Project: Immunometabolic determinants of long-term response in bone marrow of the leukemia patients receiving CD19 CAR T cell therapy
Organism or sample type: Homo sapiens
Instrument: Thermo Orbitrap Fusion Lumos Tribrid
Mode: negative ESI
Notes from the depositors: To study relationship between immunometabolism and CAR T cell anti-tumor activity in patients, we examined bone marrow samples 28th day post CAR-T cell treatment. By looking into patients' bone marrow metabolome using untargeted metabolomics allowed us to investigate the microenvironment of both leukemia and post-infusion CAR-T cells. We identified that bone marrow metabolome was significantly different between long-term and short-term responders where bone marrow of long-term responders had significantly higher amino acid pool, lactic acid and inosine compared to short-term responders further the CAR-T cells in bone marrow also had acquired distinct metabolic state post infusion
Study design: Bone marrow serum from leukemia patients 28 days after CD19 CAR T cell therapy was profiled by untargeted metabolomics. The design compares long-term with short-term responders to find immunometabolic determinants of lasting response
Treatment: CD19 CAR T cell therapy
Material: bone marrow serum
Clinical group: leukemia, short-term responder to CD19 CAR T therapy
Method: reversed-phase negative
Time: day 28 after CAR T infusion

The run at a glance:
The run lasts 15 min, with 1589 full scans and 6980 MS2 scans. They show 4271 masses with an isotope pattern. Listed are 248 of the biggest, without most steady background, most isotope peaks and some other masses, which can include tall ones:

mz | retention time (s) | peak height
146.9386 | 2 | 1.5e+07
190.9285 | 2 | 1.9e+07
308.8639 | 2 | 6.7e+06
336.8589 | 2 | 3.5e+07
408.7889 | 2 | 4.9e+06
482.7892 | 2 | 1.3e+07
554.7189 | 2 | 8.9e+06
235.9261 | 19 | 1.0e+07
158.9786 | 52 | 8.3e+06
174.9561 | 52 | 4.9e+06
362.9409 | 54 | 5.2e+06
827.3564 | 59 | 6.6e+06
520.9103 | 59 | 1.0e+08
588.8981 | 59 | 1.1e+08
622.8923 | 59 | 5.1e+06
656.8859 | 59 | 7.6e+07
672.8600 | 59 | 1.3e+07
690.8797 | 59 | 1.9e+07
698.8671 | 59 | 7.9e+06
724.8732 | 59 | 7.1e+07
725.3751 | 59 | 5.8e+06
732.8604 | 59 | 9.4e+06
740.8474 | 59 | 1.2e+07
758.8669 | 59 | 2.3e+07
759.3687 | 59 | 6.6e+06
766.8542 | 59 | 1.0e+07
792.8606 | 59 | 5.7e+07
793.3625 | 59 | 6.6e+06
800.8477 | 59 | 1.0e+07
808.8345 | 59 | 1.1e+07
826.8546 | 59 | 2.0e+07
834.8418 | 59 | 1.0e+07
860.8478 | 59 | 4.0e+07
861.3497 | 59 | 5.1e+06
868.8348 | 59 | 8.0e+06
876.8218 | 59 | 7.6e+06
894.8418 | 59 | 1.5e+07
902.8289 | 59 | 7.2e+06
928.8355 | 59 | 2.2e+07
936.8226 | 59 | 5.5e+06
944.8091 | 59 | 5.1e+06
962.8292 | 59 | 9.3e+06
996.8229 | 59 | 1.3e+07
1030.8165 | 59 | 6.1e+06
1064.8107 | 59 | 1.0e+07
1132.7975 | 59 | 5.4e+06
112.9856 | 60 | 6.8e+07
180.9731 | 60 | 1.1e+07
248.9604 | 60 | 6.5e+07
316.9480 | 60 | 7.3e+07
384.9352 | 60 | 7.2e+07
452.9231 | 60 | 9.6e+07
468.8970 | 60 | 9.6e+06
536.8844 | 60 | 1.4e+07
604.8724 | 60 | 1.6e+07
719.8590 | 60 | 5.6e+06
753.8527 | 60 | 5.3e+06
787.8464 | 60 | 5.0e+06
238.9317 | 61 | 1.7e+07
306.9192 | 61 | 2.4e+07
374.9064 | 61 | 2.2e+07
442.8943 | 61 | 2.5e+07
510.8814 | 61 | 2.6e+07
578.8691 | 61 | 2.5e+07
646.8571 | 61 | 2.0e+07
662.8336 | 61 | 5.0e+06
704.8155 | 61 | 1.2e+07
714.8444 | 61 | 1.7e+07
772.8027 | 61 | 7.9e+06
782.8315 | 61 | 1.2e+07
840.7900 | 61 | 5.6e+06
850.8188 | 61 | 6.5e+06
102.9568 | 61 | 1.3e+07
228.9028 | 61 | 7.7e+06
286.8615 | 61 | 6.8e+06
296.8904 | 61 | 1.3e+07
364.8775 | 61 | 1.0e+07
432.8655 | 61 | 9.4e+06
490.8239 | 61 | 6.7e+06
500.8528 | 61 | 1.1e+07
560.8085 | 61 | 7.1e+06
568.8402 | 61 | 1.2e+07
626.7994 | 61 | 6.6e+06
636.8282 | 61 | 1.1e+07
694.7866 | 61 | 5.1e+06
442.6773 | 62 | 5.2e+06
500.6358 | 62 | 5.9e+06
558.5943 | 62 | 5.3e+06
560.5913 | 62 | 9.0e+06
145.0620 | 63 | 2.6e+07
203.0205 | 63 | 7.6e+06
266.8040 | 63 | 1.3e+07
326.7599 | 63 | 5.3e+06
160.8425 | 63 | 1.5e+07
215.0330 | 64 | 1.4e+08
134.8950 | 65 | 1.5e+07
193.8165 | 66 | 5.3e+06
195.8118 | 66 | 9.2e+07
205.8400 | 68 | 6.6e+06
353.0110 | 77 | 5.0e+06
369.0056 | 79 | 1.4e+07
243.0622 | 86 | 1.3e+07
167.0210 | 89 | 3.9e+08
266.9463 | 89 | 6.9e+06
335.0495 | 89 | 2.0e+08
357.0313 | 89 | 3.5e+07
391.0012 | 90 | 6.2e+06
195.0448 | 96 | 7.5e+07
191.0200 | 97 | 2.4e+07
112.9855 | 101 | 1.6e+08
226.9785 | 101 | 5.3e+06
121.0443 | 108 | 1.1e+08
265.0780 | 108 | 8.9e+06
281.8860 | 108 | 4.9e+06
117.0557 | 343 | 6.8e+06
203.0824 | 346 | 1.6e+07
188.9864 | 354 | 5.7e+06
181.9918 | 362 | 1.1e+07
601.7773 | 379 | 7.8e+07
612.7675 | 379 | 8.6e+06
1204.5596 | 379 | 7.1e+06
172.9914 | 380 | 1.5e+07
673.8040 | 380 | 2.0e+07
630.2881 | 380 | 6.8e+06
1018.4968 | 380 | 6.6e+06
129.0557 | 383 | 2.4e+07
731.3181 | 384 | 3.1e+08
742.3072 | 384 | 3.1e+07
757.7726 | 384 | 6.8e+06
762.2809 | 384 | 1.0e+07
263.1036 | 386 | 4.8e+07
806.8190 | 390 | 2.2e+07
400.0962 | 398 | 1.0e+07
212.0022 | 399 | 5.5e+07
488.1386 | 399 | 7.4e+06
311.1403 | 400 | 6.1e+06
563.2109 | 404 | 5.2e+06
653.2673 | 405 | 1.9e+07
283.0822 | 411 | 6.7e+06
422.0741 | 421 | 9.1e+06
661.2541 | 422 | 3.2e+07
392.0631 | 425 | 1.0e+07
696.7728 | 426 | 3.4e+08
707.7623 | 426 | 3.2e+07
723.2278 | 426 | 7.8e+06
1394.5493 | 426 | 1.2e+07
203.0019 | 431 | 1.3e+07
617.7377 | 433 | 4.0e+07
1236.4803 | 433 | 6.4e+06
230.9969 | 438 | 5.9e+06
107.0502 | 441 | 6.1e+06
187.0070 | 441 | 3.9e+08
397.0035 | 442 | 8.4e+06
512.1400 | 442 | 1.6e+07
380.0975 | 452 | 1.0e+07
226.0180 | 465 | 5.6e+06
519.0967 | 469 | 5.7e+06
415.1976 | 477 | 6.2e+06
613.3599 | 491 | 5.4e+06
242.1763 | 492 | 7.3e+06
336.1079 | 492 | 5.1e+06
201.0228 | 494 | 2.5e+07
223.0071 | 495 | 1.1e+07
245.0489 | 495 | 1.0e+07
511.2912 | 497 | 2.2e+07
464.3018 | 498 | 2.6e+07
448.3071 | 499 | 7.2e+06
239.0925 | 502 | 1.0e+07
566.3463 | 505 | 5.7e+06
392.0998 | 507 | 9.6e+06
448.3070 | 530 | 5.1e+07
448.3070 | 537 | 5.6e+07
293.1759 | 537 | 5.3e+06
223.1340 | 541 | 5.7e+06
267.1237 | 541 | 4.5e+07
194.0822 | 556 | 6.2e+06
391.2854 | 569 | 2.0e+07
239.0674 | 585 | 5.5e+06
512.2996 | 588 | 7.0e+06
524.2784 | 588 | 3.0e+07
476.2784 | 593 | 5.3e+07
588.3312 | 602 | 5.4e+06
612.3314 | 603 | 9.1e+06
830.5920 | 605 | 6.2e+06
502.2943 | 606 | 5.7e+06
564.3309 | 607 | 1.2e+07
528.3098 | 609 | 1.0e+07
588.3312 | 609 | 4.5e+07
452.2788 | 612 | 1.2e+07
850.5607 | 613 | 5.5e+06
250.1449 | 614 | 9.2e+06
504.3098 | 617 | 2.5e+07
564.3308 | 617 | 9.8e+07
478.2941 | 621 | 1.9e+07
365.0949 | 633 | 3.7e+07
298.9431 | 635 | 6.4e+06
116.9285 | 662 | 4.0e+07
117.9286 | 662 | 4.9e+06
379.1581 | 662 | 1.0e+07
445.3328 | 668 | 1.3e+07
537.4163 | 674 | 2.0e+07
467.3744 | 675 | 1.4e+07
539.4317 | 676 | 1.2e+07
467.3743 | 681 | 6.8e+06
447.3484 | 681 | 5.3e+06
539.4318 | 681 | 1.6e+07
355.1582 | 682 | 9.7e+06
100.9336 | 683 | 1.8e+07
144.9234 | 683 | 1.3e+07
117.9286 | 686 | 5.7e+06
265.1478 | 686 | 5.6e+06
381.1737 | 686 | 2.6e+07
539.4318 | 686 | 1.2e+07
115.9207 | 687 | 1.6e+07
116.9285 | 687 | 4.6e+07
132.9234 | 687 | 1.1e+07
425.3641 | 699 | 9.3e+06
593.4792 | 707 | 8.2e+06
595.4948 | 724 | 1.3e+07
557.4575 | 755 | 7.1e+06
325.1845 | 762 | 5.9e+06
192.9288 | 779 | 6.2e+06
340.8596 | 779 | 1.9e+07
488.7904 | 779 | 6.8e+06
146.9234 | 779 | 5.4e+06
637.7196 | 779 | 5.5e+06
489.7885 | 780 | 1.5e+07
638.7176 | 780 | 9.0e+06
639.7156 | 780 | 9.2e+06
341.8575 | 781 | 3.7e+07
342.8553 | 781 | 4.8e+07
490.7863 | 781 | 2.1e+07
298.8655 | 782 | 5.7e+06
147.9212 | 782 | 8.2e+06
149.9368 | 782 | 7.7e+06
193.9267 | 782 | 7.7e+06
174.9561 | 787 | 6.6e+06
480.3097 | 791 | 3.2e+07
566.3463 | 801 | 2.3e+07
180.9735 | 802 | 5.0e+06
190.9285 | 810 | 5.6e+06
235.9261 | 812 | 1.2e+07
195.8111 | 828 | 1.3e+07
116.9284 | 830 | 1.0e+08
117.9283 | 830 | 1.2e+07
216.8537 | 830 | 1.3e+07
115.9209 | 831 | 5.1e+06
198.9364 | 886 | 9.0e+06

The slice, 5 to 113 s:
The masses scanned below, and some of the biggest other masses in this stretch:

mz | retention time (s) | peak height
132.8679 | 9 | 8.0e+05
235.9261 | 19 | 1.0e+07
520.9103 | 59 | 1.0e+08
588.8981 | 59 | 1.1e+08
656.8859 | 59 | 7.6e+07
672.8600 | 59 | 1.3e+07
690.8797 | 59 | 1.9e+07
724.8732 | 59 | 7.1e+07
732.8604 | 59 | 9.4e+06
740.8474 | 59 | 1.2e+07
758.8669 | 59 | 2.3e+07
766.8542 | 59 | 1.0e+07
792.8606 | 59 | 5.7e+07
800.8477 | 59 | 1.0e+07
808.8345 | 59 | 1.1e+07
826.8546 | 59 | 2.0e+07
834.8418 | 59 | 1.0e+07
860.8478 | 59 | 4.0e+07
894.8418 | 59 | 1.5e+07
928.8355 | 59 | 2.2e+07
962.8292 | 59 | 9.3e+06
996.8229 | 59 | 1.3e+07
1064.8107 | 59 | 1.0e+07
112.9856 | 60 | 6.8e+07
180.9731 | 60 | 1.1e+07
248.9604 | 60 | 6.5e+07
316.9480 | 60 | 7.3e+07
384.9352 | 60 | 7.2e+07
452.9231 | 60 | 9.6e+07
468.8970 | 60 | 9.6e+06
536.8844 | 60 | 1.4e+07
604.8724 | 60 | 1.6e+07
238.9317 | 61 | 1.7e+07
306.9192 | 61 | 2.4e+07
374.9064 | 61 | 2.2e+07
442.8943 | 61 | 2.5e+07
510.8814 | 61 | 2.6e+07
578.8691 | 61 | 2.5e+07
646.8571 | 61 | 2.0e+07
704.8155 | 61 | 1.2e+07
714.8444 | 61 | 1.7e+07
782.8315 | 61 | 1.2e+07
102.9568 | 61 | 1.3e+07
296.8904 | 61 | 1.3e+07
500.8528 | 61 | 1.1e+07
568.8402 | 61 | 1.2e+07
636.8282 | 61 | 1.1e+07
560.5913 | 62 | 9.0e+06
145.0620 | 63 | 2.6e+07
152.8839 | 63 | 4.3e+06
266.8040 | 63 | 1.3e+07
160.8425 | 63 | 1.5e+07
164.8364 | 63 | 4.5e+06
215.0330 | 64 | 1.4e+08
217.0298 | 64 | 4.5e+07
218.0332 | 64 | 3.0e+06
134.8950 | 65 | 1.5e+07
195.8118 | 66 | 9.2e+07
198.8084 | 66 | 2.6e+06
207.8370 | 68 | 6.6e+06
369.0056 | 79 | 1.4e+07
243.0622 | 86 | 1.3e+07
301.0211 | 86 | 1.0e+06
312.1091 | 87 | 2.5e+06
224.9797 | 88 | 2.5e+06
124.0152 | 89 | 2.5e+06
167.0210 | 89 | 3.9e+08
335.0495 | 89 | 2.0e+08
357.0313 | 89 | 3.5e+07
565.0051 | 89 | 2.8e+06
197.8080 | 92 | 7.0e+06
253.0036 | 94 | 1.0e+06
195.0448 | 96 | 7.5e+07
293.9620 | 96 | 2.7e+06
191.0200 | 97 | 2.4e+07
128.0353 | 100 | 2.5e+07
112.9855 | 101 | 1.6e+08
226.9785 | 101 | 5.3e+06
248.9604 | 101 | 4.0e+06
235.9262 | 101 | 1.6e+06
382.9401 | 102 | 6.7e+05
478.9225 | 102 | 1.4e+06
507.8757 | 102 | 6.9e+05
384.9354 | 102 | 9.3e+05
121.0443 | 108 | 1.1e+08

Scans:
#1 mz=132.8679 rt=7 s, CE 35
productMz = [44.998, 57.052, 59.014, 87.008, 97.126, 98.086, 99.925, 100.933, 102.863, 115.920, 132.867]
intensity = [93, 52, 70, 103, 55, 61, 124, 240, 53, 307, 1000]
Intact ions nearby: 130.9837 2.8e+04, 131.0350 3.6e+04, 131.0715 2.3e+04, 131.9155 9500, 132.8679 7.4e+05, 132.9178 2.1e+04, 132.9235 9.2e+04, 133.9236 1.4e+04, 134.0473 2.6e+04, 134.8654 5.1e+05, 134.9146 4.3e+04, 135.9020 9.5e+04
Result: No confident formula. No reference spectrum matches.

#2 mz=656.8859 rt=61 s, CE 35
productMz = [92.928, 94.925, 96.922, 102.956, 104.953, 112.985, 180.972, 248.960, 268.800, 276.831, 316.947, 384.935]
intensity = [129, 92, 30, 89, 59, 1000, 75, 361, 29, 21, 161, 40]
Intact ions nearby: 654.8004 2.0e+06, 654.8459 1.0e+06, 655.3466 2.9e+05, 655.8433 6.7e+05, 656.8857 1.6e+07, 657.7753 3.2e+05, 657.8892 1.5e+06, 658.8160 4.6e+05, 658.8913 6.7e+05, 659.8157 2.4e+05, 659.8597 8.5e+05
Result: Likely inorganic or metal-containing ion.

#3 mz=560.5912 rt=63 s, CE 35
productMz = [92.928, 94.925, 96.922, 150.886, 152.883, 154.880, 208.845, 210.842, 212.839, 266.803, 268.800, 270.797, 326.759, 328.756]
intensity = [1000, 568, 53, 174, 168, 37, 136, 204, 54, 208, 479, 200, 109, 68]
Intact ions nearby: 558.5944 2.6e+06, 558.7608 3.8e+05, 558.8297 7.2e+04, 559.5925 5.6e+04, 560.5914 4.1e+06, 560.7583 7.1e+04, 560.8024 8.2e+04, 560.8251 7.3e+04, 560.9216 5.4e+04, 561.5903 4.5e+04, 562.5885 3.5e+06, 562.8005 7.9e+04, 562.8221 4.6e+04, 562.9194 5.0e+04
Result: Likely inorganic or metal-containing ion.

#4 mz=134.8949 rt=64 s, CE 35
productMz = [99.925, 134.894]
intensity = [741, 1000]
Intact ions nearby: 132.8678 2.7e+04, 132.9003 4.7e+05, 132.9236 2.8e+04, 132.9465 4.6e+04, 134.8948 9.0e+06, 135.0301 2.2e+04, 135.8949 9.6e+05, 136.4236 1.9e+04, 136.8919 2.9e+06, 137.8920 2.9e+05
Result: Likely inorganic or metal-containing ion. This scan alone may not settle the call.

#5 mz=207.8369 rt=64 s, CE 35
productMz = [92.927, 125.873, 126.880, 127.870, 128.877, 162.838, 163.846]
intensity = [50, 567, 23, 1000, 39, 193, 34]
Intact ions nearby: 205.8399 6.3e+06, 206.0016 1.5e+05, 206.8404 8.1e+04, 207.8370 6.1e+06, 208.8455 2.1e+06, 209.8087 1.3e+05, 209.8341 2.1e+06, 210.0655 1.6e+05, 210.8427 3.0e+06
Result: Likely inorganic or metal-containing ion.

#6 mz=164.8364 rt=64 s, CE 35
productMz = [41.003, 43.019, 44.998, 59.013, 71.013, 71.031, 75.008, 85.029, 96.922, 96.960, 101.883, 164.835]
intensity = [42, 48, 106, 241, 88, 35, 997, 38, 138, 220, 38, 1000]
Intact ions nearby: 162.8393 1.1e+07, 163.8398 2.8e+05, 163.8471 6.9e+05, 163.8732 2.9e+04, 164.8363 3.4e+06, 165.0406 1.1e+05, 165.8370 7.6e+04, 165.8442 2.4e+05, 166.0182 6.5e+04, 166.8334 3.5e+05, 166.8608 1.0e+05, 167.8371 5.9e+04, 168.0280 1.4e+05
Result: Likely inorganic or metal-containing ion. This scan alone may not settle the call.

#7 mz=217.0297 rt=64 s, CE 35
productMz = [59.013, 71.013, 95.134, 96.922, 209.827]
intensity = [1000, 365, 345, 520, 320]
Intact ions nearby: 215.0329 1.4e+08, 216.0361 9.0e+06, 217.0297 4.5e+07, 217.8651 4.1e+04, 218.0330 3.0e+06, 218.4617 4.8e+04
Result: Likely inorganic or metal-containing ion. This scan alone may not settle the call.

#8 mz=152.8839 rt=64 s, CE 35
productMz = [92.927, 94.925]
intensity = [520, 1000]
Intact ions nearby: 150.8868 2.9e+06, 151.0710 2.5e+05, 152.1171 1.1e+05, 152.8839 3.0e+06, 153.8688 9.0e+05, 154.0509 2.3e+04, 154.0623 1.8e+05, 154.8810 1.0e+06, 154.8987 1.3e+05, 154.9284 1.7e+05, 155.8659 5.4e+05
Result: Likely inorganic or metal-containing ion.

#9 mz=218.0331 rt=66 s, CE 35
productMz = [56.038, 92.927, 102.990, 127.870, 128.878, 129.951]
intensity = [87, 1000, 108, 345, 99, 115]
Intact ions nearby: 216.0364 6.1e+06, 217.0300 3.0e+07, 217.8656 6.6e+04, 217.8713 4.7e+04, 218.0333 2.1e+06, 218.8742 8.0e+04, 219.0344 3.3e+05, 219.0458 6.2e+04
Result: Likely inorganic or metal-containing ion.

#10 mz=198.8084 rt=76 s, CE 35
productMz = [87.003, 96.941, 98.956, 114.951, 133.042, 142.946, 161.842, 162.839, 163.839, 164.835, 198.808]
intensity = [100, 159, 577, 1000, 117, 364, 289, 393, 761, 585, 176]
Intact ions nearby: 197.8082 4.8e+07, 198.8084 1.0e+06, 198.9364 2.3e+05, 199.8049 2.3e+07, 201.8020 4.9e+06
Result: Likely inorganic or metal-containing ion.

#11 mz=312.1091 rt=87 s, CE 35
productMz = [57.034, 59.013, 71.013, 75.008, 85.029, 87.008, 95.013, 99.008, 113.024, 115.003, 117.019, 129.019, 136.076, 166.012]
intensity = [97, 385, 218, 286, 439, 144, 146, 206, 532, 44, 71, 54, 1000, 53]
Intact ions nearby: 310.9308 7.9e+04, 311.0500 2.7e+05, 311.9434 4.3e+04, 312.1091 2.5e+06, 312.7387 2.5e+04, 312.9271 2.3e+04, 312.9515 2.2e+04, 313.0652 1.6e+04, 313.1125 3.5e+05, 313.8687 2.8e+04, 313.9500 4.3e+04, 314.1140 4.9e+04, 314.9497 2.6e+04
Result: [M-H]- of C14H19NO7; a weak lead is CN(C)c1ccc(OC2OC(C(=O)O)C(O)C(O)C2O)cc1 or something close to it. Likely class: Organooxygen compounds.
Peak assignments:
m/z 57.034 C3H5O-
m/z 59.013 C2H3O2-
m/z 71.013 C3H3O2-
m/z 75.008 C2H3O3-
m/z 85.029 C4H5O2-
m/z 87.008 C3H3O3-
m/z 95.013 C5H3O2-
m/z 99.008 C4H3O3-
m/z 113.024 C5H5O3-
m/z 115.003 C4H3O4-
m/z 117.019 C4H5O4-
m/z 129.019 C5H5O4-
m/z 136.076 C8H10NO-

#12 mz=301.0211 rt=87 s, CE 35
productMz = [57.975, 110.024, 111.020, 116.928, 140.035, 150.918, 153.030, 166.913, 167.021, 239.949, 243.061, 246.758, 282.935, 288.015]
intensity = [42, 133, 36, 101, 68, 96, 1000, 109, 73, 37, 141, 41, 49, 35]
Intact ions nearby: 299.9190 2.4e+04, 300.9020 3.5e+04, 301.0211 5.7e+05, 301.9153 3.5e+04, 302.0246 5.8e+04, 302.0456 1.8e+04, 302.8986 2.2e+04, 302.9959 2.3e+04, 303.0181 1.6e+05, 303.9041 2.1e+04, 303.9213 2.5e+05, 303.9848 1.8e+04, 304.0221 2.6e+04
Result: No confident formula. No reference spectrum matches.

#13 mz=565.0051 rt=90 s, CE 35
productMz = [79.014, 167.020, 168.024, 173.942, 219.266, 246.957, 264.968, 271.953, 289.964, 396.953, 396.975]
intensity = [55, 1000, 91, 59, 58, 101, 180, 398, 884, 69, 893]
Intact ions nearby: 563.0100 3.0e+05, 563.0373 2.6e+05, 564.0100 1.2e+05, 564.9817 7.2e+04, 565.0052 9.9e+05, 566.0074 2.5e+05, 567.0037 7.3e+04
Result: Likely inorganic or metal-containing ion.

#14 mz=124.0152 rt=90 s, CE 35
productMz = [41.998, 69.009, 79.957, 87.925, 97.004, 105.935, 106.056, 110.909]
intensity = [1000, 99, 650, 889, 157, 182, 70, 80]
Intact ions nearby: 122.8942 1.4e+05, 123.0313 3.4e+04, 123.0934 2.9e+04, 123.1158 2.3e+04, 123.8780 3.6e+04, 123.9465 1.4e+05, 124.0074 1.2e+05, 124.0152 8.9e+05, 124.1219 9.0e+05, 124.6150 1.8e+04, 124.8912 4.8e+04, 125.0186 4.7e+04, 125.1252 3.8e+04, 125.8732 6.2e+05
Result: Best ion formula, uncertain: C4H2N3O2-. May be an in-source fragment. The spectrum may be mixed.

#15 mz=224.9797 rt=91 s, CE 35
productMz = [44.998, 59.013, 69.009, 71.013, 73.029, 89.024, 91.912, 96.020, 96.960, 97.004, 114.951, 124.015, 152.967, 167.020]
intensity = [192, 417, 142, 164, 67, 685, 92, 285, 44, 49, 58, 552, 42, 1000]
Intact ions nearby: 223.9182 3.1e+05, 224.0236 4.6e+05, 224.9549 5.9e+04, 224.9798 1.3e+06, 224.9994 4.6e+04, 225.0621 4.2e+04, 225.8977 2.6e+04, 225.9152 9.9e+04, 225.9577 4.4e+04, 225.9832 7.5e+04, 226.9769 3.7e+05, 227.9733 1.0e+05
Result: No confident formula. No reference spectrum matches.

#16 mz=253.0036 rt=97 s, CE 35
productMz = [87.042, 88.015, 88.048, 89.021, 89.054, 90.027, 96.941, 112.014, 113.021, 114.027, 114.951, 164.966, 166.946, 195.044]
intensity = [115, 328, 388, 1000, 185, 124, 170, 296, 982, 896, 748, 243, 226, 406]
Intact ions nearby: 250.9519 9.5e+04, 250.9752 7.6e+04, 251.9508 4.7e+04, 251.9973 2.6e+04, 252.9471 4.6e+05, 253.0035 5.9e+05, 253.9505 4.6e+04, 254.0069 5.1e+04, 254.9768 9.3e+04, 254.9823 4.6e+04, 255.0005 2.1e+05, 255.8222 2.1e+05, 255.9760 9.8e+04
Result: Best ion formula, uncertain: C13H7ClNaO2-. Another ion of the same compound would help confirm this. Much of the strong signal is not assigned to this ion.

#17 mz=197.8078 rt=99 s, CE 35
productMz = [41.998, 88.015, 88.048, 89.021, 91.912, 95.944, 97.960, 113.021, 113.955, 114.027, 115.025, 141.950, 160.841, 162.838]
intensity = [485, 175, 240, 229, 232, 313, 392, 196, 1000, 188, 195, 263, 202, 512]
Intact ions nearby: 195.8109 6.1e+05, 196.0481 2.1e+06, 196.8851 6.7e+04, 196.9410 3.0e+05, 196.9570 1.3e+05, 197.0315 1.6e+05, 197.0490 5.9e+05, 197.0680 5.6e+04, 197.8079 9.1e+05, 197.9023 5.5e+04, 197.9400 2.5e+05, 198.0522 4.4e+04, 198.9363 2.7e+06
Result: Likely inorganic or metal-containing ion. This scan alone may not settle the call.

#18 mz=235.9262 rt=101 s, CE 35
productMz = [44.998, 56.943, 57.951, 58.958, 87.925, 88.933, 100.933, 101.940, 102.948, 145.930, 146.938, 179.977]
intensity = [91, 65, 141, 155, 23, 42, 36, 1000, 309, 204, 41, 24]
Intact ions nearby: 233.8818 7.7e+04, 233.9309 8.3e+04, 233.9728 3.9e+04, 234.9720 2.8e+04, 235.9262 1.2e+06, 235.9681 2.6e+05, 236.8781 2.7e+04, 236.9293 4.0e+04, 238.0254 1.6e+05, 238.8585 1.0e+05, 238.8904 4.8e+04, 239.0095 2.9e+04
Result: Likely inorganic or metal-containing ion.

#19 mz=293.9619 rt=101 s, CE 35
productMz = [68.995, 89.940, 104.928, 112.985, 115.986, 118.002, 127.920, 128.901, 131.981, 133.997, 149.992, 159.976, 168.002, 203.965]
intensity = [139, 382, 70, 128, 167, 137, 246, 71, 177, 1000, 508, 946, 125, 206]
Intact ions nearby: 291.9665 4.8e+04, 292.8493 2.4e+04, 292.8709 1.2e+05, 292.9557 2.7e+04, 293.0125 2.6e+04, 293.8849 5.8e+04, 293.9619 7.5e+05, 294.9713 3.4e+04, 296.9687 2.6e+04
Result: Likely inorganic or metal-containing ion.

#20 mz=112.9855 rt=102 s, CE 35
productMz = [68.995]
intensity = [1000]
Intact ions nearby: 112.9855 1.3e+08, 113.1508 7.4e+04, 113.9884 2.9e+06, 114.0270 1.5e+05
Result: [M-H]- of C2HF3O2, probably Trifluoroacetic acid, O=C(O)C(F)(F)F. Likely class: Carboxylic acids and derivatives. This scan alone may not settle the call.
Peak assignments:
m/z 68.995 CF3-
Candidates for C2HF3O2 [M-H]-, with the chance of each:
0.78 Trifluoroacetic acid, O=C(O)C(F)(F)F
0.22 not listed

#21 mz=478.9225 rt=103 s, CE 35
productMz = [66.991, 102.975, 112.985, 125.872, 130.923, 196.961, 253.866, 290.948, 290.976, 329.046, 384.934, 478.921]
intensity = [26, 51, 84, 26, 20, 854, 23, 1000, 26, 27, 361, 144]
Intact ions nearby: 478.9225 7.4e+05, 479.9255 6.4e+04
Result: Likely inorganic or metal-containing ion.

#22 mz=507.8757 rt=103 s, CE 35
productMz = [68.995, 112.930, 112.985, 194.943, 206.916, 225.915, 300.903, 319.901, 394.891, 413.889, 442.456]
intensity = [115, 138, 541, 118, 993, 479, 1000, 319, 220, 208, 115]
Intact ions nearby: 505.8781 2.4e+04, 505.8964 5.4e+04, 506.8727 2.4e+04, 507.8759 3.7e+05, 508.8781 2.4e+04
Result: Likely inorganic or metal-containing ion.

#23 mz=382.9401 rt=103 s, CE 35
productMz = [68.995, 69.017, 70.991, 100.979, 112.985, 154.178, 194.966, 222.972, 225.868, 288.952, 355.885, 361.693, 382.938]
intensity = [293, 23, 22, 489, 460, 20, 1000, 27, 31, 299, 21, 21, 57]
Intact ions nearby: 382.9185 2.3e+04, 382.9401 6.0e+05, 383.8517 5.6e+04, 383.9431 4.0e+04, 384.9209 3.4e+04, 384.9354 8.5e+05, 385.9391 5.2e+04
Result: Likely inorganic or metal-containing ion.

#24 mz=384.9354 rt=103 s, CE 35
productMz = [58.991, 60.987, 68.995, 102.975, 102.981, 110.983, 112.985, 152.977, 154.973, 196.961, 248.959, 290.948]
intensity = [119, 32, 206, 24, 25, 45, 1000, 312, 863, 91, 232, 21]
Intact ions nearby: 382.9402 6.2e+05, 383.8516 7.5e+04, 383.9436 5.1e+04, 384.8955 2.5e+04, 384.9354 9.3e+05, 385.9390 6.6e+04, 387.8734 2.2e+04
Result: Likely inorganic or metal-containing ion.

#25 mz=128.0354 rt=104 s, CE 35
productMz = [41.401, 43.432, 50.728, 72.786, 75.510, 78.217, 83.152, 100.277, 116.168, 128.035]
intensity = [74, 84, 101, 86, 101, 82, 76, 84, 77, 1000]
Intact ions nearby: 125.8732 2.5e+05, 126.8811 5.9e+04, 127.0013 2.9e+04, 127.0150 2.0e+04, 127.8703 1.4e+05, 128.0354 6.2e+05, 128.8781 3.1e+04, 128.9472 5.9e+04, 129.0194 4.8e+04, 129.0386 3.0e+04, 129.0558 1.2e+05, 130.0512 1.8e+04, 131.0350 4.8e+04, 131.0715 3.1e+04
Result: Ion formula C5H6NO3-; adduct and structure open. This scan alone may not settle the call.

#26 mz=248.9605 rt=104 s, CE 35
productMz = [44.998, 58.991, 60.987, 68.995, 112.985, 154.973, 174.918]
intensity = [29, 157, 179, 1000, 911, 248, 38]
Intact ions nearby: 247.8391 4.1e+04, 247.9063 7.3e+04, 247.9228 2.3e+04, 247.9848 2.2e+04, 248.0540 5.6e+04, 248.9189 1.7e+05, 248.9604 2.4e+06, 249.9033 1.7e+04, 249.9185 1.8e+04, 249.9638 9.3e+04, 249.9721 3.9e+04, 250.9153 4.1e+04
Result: Elutes with scan 20, and the two masses fit one molecule, C2HF3O2, as [M-H]- there and [2M+Na-2H]- here. So this ion is probably C4F6NaO4-.
Peak assignments:
m/z 68.995 CF3-
m/z 112.985 C2F3O2-
m/z 154.973 C2F4NaO2-

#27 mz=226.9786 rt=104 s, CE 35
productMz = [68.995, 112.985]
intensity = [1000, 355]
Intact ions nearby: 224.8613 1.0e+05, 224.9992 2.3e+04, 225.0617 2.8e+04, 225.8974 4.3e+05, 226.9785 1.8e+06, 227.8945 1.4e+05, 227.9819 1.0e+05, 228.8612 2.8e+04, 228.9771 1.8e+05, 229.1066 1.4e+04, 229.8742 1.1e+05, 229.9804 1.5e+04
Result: Appears at about the same time as scan 20, and together they fit one molecule, C2HF3O2, as [M-H]- there and [2M-H]- here. That would make the ion C4HF6O4-.
Peak assignments:
m/z 68.995 CF3-
m/z 112.985 C2F3O2-

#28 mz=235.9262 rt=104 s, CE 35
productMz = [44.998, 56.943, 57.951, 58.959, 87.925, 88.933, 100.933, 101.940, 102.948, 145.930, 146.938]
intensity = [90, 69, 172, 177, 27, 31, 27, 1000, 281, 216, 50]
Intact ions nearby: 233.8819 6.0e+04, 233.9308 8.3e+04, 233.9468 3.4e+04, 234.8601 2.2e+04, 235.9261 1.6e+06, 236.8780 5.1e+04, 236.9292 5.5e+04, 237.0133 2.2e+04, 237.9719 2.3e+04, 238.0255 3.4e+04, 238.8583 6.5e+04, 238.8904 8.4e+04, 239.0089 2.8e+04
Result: Likely inorganic or metal-containing ion.

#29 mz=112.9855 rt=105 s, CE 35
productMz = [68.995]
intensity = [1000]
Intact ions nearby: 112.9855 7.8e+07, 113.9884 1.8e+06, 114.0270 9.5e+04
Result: [M-H]- of C2HF3O2, probably Trifluoroacetic acid, O=C(O)C(F)(F)F. Likely class: Carboxylic acids and derivatives. This scan alone may not settle the call.
Peak assignments:
m/z 68.995 CF3-
Candidates for C2HF3O2 [M-H]-, with the chance of each:
0.72 Trifluoroacetic acid, O=C(O)C(F)(F)F
0.28 not listed

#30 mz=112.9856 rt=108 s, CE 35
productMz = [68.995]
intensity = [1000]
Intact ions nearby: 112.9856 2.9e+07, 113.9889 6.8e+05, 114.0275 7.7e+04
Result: [M-H]- of C2HF3O2, probably Trifluoroacetic acid, O=C(O)C(F)(F)F. Likely class: Carboxylic acids and derivatives. This scan alone may not settle the call.
Peak assignments:
m/z 68.995 CF3-
Candidates for C2HF3O2 [M-H]-, with the chance of each:
0.78 Trifluoroacetic acid, O=C(O)C(F)(F)F
0.22 not listed

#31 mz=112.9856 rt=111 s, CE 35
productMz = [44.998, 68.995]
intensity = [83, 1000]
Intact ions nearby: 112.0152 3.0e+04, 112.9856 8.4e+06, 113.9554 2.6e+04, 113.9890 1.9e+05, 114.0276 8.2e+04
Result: [M-H]- of C2HF3O2; best candidate, uncertain: Trifluoroacetic acid, O=C(O)C(F)(F)F. Likely class: Carboxylic acids and derivatives.
Peak assignments:
m/z 68.995 CF3-
Candidates for C2HF3O2 [M-H]-, with the chance of each:
0.63 Trifluoroacetic acid, O=C(O)C(F)(F)F
0.37 not listed

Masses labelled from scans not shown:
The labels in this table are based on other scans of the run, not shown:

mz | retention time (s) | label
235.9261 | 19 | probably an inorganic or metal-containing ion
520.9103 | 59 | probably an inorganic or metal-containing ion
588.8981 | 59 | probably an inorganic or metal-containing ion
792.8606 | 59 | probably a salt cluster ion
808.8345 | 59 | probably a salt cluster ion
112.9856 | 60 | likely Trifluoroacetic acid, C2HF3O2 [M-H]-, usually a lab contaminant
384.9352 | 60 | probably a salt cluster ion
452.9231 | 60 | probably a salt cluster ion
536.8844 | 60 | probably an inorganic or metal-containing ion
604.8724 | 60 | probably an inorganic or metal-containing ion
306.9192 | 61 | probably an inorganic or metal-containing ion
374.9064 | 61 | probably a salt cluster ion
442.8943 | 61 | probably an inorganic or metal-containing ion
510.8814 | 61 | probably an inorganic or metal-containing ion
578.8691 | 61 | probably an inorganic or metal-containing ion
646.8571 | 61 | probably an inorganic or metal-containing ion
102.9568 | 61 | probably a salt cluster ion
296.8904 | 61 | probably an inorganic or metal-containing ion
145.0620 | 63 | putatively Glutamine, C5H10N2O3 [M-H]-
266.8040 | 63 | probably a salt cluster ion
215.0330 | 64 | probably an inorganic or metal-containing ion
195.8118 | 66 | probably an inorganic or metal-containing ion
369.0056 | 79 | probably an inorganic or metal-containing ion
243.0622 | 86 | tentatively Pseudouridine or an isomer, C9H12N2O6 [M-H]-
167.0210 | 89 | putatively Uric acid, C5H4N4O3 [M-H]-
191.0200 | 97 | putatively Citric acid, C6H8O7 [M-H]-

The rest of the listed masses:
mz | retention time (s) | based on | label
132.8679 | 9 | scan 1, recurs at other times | unknown (perhaps background, or a peak's tail)
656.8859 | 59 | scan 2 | probably an inorganic or metal-containing ion
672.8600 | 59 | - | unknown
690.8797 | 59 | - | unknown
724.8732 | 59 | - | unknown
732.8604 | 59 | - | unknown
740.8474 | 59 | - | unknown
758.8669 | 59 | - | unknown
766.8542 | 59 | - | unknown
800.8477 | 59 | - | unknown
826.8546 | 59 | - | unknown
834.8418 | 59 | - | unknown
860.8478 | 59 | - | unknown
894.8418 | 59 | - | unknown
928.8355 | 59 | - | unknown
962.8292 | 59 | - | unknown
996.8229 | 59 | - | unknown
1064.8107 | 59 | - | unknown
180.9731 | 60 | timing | probably [M-H+HCOONa]- of the molecule that gives 112.9856 (likely Trifluoroacetic acid), usually a lab contaminant
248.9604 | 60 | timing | probably [2M+Na-2H]- of the molecule that gives 112.9856 (likely Trifluoroacetic acid), usually a lab contaminant
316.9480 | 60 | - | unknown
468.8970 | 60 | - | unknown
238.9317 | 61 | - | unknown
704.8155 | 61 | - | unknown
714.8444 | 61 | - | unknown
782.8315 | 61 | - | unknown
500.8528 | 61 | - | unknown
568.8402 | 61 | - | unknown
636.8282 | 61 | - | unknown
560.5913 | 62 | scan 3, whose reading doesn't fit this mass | unknown
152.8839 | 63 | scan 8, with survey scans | probably an isotope peak of 150.8868
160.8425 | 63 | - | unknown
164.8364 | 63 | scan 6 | probably an inorganic or metal-containing ion
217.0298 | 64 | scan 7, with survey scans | probably an isotope peak of 215.0330
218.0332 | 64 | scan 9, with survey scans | probably an isotope peak of 215.0330
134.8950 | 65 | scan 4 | probably an inorganic or metal-containing ion
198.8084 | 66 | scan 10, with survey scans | probably an isotope peak of 197.8082
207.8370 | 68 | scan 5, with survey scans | probably an isotope peak of 205.8400
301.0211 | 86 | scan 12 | unknown
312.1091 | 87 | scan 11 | tentatively CN(C)c1ccc(OC2OC(C(=O)O)C(O)C(O)C2O)cc1 or an isomer, C14H19NO7 [M-H]-
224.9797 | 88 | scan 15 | unknown
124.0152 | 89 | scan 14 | tentatively C4H2N3O2- (the spectrum may be mixed)
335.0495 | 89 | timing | probably [2M-H]- of the molecule that gives 167.0210 (putatively Uric acid)
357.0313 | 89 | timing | probably [2M+Na-2H]- of the molecule that gives 167.0210 (putatively Uric acid)
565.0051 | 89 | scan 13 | probably an inorganic or metal-containing ion
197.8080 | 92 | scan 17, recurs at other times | probably an inorganic or metal-containing ion (perhaps background, or a peak's tail)
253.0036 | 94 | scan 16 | tentatively C13H7ClNaO2- (the spectrum may be mixed)
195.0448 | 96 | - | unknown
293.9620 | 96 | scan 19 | probably an inorganic or metal-containing ion
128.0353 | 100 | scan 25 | probably C5H6NO3-
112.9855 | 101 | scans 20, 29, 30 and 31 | likely Trifluoroacetic acid, C2HF3O2 [M-H]-, usually a lab contaminant
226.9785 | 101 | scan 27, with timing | probably [2M-H]- of the molecule that gives 112.9855 (likely Trifluoroacetic acid), usually a lab contaminant
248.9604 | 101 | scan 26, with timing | probably [2M+Na-2H]- of the molecule that gives 112.9855 (likely Trifluoroacetic acid), usually a lab contaminant
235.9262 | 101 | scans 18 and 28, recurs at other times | probably an inorganic or metal-containing ion (perhaps background, or a peak's tail)
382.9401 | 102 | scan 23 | probably an inorganic or metal-containing ion
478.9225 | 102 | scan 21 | probably an inorganic or metal-containing ion
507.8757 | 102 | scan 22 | probably an inorganic or metal-containing ion
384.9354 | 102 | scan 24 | probably an inorganic or metal-containing ion
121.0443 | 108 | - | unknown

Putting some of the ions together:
- At 60 s, 3 masses probably come from one molecule, likely Trifluoroacetic acid (C2HF3O2), usually a lab contaminant: 112.9856 [M-H]-, 180.9731 [M-H+HCOONa]- and 248.9604 [2M+Na-2H]-.
- At 89 s, 3 masses probably come from one molecule, putatively Uric acid (C5H4N4O3): 167.0210 [M-H]-, 335.0495 [2M-H]- and 357.0313 [2M+Na-2H]-.
- At 101 s, 3 masses probably come from one molecule, likely Trifluoroacetic acid (C2HF3O2), usually a lab contaminant: 112.9855 [M-H]-, 226.9785 [2M-H]- and 248.9604 [2M+Na-2H]-.